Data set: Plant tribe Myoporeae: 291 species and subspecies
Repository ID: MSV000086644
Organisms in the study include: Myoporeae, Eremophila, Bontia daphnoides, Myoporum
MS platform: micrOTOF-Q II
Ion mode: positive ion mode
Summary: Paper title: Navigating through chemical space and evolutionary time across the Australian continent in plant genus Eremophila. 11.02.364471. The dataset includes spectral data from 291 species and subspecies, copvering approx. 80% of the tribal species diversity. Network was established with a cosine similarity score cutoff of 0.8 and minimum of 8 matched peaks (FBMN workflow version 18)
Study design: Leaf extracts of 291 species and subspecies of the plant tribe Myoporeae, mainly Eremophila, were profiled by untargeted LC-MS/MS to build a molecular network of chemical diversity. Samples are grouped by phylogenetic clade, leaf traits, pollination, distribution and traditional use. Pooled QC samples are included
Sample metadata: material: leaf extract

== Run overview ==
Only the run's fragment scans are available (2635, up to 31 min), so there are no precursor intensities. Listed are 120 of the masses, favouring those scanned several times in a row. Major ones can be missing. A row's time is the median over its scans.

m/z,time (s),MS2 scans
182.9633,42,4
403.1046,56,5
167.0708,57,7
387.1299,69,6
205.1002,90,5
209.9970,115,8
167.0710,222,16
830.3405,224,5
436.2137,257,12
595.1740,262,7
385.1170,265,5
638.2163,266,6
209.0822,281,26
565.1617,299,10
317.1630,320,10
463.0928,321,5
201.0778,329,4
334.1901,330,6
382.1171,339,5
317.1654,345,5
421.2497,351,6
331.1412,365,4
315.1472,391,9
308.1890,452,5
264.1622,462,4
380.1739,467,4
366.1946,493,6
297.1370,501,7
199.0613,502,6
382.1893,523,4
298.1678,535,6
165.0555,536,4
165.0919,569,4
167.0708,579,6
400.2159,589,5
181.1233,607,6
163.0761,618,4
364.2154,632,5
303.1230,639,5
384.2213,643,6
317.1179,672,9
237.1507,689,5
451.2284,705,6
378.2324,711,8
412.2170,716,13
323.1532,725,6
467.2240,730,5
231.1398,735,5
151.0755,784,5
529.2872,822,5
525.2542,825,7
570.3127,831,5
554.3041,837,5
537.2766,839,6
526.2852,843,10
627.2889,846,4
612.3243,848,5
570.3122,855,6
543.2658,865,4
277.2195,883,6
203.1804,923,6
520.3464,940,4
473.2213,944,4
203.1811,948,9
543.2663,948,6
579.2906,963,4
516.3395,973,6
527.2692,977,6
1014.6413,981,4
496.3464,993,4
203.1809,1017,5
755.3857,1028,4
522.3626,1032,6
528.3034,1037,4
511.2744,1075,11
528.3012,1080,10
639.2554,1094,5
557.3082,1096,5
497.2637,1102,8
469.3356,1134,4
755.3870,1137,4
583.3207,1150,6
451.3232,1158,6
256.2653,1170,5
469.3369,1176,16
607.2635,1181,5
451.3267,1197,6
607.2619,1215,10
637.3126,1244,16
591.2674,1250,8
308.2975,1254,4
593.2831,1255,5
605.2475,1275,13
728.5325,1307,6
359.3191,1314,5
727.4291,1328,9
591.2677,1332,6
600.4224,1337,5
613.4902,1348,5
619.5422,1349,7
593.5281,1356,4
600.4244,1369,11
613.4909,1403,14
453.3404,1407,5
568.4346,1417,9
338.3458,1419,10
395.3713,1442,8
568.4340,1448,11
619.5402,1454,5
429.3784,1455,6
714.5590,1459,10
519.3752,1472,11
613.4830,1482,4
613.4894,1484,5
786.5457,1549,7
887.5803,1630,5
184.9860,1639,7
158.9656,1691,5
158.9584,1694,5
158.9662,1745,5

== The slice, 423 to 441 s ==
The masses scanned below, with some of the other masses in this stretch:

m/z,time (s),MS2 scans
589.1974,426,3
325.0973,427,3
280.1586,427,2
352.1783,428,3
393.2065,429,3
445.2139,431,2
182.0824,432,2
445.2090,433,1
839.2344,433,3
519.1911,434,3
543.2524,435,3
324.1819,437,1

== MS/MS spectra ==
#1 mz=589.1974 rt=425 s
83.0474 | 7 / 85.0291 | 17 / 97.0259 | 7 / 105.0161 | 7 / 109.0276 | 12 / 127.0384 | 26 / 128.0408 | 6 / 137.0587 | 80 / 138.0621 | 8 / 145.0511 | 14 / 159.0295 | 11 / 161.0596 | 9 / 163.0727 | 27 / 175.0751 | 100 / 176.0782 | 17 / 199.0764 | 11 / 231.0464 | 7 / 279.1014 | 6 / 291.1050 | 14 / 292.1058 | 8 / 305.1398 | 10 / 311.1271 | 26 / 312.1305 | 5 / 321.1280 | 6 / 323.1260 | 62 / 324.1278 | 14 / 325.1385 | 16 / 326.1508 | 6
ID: Ion formula C29H33O13+; adduct and structure open. Estimated probability 0.99.
Peak formulas, by exact mass:
  83.0474 = C5H7O+
  85.0291 = C4H5O2+
  109.0276 = C6H5O2+
  127.0384 = C6H7O3+
  137.0587 = C8H9O2+
  159.0295 = C6H7O5+
  161.0596 = C10H9O2+
  175.0751 = C11H11O2+
  199.0764 = C13H11O2+
  279.1014 = C18H15O3+
  291.1050 = C12H19O8+
  305.1398 = C17H21O5+
  311.1271 = C19H19O4+
  321.1280 = C24H17O+
  323.1260 = C20H19O4+

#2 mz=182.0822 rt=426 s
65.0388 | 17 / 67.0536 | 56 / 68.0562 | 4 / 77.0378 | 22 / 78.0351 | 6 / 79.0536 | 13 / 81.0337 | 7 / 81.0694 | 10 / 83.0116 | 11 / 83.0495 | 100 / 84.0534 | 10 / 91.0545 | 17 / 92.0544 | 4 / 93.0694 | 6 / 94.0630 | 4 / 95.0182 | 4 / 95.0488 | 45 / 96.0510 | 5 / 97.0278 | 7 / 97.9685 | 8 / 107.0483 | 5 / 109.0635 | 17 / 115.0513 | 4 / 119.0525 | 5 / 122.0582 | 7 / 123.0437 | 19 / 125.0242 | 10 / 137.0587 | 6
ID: Ion formula C9H12NO3+; adduct and structure open. Estimated probability 0.99.
Peak formulas, by exact mass:
  65.0388 = C5H5+
  67.0536 = C5H7+
  77.0378 = C6H5+
  78.0351 = C5H4N+
  79.0536 = C6H7+
  81.0337 = C5H5O+
  81.0694 = C6H9+
  83.0116 = C4H3O2+ (C5H9NO lost)
  83.0495 = C5H7O+ (C4H5NO2 lost)
  91.0545 = C7H7+ (C2H5NO3 lost)
  93.0694 = C7H9+ (C2H3NO3 lost)
  95.0488 = C6H7O+ (C3H5NO2 lost)
  97.0278 = C5H5O2+ (C4H7NO lost)
  107.0483 = C7H7O+ (C2H5NO2 lost)
  109.0635 = C7H9O+ (C2H3NO2 lost)
  122.0582 = C7H8NO+ (C2H4O2 lost)
  123.0437 = C7H7O2+ (C2H5NO lost)
  125.0242 = C6H5O3+ (C3H7N lost)
  137.0587 = C8H9O2+ (CH3NO lost)

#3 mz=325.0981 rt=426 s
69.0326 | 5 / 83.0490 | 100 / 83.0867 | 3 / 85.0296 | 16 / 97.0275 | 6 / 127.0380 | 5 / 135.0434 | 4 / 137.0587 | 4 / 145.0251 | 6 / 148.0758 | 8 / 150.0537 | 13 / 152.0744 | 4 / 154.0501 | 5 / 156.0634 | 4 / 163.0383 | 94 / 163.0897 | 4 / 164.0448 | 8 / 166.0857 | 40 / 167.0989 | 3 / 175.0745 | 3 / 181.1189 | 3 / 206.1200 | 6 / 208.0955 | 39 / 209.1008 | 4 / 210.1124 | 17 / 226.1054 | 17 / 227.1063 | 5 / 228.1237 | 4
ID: Fragments with one fitting formula: 85.0296 C4H5O2+. Tentative formulas, best first: C13H17N4O4S+, score 0.43. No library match.

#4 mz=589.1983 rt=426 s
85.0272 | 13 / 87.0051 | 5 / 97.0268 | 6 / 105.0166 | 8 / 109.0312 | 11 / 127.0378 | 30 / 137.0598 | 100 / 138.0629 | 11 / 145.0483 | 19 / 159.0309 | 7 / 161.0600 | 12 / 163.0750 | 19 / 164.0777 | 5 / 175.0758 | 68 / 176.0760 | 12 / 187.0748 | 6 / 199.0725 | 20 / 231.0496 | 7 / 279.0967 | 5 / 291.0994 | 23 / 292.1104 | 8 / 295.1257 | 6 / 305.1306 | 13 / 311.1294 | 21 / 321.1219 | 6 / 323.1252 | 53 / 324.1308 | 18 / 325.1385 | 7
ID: Ion formula C29H33O13+; adduct and structure open. Estimated probability 0.99.
Peak formulas, by exact mass:
  85.0272 = C4H5O2+
  97.0268 = C5H5O2+
  105.0166 = C3H5O4+
  127.0378 = C6H7O3+
  137.0598 = C8H9O2+
  145.0483 = C6H9O4+
  161.0600 = C10H9O2+
  163.0750 = C10H11O2+
  175.0758 = C11H11O2+
  187.0748 = C12H11O2+
  231.0496 = C9H11O7+
  291.0994 = C19H15O3+
  305.1306 = C24H17+
  311.1294 = C19H19O4+
  323.1252 = C20H19O4+

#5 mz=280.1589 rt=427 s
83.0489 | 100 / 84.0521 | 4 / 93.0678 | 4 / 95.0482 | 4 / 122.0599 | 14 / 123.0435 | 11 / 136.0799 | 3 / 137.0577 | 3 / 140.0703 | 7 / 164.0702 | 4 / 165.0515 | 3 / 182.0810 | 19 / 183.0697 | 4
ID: Tentative formulas, best first: C12H26NO4S+, score 0.36. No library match.

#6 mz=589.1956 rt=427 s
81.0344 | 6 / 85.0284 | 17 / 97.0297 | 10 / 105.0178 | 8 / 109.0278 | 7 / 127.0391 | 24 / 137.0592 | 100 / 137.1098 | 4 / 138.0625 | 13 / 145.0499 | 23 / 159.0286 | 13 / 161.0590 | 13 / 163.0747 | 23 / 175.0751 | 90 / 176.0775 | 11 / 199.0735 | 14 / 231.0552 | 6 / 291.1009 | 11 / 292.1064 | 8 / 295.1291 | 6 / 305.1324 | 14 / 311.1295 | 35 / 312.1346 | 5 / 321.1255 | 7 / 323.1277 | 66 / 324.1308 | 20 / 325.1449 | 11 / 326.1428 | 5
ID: Ion formula C29H33O13+; adduct and structure open. Estimated probability 0.99.
Peak formulas, by exact mass:
  81.0344 = C5H5O+
  85.0284 = C4H5O2+
  97.0297 = C5H5O2+
  105.0178 = C3H5O4+
  109.0278 = C6H5O2+
  127.0391 = C6H7O3+
  137.0592 = C8H9O2+
  145.0499 = C6H9O4+
  159.0286 = C6H7O5+
  161.0590 = C10H9O2+
  163.0747 = C10H11O2+
  175.0751 = C11H11O2+
  199.0735 = C13H11O2+
  291.1009 = C19H15O3+
  305.1324 = C24H17+
  311.1295 = C19H19O4+
  321.1255 = C24H17O+
  323.1277 = C20H19O4+
  325.1449 = C20H21O4+

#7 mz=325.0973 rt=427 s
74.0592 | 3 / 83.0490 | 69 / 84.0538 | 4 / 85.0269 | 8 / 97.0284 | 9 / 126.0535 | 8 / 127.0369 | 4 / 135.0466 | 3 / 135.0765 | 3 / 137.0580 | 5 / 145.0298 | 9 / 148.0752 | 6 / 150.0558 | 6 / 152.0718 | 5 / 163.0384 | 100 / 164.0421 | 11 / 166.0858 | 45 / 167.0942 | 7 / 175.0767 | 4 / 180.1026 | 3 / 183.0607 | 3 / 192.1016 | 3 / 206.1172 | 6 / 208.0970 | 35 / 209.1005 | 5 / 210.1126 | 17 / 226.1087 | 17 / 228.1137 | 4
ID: Tentative formulas, best first: C13H17N4O4S+, score 0.26. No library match.

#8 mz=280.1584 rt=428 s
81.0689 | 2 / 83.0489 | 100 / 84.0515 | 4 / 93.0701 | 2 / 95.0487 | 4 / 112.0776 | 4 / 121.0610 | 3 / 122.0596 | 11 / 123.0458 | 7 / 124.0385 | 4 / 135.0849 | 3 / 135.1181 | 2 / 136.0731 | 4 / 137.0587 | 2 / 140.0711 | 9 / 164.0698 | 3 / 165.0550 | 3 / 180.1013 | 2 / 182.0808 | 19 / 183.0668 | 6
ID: Tentative formulas, best first: C12H26NO4S+, score 0.23; C15H22NO4+, score 0.08. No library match.

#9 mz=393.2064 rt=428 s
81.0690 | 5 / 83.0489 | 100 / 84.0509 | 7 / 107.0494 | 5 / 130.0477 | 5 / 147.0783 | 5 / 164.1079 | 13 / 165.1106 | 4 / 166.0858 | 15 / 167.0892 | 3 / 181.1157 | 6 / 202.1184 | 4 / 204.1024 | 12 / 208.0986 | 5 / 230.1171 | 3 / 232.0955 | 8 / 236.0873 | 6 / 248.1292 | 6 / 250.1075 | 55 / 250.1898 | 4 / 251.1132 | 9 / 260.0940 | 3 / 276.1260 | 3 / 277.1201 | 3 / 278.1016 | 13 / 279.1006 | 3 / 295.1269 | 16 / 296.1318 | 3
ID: Formula: undetermined. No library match.

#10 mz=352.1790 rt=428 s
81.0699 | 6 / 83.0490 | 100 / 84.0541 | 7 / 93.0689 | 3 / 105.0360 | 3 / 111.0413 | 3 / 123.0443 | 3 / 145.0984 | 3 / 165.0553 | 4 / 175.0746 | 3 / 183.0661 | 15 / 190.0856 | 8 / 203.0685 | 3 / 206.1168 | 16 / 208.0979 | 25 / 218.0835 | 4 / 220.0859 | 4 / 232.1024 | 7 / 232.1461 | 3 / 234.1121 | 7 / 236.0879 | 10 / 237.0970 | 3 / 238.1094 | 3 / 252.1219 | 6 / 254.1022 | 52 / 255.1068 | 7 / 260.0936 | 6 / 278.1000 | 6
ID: Mass differences fit C6H10O4 to 206.1168. Fragments with one fitting formula: 81.0699 C6H9+. Formula: undetermined. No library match.

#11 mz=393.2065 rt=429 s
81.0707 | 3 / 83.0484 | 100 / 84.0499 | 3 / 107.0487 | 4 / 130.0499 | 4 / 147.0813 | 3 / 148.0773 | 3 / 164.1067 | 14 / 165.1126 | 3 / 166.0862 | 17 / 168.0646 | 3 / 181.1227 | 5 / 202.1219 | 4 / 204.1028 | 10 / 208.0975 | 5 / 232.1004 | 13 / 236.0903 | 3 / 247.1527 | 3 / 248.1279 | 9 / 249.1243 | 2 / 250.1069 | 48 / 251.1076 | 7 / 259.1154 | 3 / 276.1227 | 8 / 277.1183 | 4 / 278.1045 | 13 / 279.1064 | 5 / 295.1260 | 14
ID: Formula: undetermined. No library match.

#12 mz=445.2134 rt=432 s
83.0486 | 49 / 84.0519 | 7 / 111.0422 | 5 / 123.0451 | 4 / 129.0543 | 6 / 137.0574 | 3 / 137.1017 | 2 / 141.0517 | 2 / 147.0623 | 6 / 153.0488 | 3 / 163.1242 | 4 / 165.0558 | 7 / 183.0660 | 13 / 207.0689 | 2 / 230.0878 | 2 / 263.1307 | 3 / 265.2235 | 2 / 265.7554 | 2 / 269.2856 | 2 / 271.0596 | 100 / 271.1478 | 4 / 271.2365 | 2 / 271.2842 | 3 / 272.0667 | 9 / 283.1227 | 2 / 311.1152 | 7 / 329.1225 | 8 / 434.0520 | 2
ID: Formula: undetermined. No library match.

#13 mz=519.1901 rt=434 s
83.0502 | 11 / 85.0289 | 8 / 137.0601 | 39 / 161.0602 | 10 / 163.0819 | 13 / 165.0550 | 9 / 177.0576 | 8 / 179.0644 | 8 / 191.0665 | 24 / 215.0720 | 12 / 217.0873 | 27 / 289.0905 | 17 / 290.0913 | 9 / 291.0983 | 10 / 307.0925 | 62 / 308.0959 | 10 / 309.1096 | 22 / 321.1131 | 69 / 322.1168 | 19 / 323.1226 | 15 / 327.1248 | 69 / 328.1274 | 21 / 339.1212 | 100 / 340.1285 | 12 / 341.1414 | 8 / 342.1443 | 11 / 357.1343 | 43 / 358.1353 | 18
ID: Ion formula C26H31O11+; adduct and structure open. Estimated probability 0.98.
Peak formulas, by exact mass:
  83.0502 = C5H7O+
  85.0289 = C4H5O2+
  137.0601 = C8H9O2+
  161.0602 = C10H9O2+
  165.0550 = C9H9O3+
  217.0873 = C13H13O3+
  289.0905 = C12H17O8+
  291.0983 = C19H15O3+
  309.1096 = C19H17O4+
  321.1131 = C20H17O4+
  339.1212 = C20H19O5+
  357.1343 = C20H21O6+

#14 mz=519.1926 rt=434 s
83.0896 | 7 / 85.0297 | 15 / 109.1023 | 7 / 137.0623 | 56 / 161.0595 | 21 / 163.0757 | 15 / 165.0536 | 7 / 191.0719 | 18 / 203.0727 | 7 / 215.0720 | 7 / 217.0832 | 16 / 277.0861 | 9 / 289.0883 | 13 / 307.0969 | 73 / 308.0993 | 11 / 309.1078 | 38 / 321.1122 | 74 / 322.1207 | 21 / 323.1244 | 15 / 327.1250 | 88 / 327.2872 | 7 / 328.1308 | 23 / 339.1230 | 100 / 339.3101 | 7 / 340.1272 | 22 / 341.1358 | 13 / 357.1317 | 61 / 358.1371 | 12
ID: Ion formula C26H31O11+; adduct and structure open. Estimated probability 0.98.
Peak formulas, by exact mass:
  85.0297 = C4H5O2+
  109.1023 = C8H13+
  161.0595 = C10H9O2+
  163.0757 = C10H11O2+
  165.0536 = C9H9O3+
  217.0832 = C13H13O3+
  277.0861 = C18H13O3+
  289.0883 = C12H17O8+
  307.0969 = C19H15O4+
  321.1122 = C20H17O4+
  323.1244 = C20H19O4+
  339.1230 = C20H19O5+
  341.1358 = C20H21O5+
  357.1317 = C20H21O6+

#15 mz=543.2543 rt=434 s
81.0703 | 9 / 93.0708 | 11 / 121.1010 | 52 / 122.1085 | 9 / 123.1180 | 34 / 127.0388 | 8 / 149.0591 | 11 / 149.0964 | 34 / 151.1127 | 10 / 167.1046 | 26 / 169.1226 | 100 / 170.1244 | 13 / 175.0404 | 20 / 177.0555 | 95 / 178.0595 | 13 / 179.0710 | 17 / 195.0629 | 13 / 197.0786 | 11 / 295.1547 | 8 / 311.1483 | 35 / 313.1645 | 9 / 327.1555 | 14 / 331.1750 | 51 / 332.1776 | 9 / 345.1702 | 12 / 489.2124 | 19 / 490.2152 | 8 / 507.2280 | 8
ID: Fragments with one fitting formula: 151.1127 C10H15O+, 123.1180 C9H15+, 121.1010 C9H13+, 93.0708 C7H9+, 81.0703 C6H9+. Formula: undetermined. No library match.

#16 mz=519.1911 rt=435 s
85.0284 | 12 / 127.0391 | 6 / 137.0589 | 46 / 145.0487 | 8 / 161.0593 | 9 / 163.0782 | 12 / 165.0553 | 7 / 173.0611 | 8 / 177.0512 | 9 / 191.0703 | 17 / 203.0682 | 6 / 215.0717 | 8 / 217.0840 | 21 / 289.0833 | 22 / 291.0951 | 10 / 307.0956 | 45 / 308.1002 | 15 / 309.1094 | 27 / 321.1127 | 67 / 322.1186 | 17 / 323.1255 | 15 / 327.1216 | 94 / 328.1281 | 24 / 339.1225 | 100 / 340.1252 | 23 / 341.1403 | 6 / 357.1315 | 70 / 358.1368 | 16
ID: Ion formula C26H31O11+; adduct and structure open. Estimated probability 0.98.
Peak formulas, by exact mass:
  85.0284 = C4H5O2+
  127.0391 = C6H7O3+
  137.0589 = C8H9O2+
  145.0487 = C6H9O4+
  161.0593 = C10H9O2+
  165.0553 = C9H9O3+
  191.0703 = C11H11O3+
  203.0682 = C12H11O3+
  215.0717 = C13H11O3+
  217.0840 = C13H13O3+
  307.0956 = C19H15O4+
  309.1094 = C19H17O4+
  321.1127 = C20H17O4+
  323.1255 = C20H19O4+
  327.1216 = C19H19O5+
  339.1225 = C20H19O5+
  357.1315 = C20H21O6+

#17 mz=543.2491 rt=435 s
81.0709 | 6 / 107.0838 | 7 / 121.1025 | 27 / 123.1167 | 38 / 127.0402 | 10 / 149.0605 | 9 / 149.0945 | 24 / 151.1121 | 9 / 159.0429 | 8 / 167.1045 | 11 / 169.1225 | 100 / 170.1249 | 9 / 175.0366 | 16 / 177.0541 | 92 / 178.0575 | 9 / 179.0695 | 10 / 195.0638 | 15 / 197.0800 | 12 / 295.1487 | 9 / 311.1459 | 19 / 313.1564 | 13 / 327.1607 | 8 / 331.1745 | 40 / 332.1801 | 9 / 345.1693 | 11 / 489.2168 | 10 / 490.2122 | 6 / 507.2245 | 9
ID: Mass differences fit 3 H2O to 489.2168. Fragments with one fitting formula: 123.1167 C9H15+, 81.0709 C6H9+. Formula: undetermined. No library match.

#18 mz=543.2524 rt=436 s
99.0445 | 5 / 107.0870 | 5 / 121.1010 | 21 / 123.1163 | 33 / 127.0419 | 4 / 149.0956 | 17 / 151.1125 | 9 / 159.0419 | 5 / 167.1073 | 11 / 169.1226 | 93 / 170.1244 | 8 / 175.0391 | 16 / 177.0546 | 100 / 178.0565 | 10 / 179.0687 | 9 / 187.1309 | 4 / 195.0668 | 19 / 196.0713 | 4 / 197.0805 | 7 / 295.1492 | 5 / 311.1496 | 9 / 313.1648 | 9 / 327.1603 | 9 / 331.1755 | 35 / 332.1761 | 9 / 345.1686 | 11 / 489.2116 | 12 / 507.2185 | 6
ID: Fragments with one fitting formula: 151.1125 C10H15O+, 121.1010 C9H13+. Formula: undetermined. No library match.

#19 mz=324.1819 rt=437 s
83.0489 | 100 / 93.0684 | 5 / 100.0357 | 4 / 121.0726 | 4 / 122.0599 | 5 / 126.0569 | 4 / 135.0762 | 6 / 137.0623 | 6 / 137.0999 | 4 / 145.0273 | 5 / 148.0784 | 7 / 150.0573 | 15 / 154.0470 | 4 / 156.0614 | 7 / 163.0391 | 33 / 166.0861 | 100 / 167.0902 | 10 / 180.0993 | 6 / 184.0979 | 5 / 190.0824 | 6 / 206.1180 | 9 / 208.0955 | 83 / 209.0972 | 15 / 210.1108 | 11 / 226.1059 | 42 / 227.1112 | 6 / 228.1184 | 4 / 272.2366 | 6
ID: Tentative composition C17H26NO5+. Estimated probability 0.62.
Peak formulas, by exact mass:
  83.0489 = C5H7O+
  93.0684 = C7H9+
  122.0599 = C7H8NO+
  145.0273 = C9H5O2+
  163.0391 = C9H7O3+
  166.0861 = C9H12NO2+
  184.0979 = C9H14NO3+
  206.1180 = C12H16NO2+
  208.0955 = C11H14NO3+
  210.1108 = C11H16NO3+
  226.1059 = C11H16NO4+ (C6H10O lost)

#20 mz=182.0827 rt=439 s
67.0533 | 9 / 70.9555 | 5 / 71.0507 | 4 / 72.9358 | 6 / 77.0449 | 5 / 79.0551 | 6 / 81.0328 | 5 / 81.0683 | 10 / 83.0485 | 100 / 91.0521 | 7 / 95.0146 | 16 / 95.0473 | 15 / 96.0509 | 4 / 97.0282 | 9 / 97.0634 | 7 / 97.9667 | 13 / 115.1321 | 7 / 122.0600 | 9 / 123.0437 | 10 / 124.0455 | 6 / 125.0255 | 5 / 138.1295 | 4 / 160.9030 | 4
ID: Tentative composition C9H12NO3+. Estimated probability 0.88.
Peak formulas, by exact mass:
  67.0533 = C5H7+
  79.0551 = C6H7+
  81.0328 = C5H5O+
  81.0683 = C6H9+
  83.0485 = C5H7O+ (C4H5NO2 lost)
  97.0282 = C5H5O2+ (C4H7NO lost)
  97.0634 = C6H9O+ (C3H3NO2 lost)
  122.0600 = C7H8NO+ (C2H4O2 lost)
  123.0437 = C7H7O2+ (C2H5NO lost)

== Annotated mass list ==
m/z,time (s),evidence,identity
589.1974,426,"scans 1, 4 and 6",C29H33O13+
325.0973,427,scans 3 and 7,unknown
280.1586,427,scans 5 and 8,unknown
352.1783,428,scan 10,unknown
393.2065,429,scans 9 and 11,unknown
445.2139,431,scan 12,unknown
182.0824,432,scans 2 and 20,C9H12NO3+
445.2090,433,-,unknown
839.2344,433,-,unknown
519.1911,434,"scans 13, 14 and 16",C26H31O11+
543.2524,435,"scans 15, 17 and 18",unknown
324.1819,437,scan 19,tentatively C17H26NO5+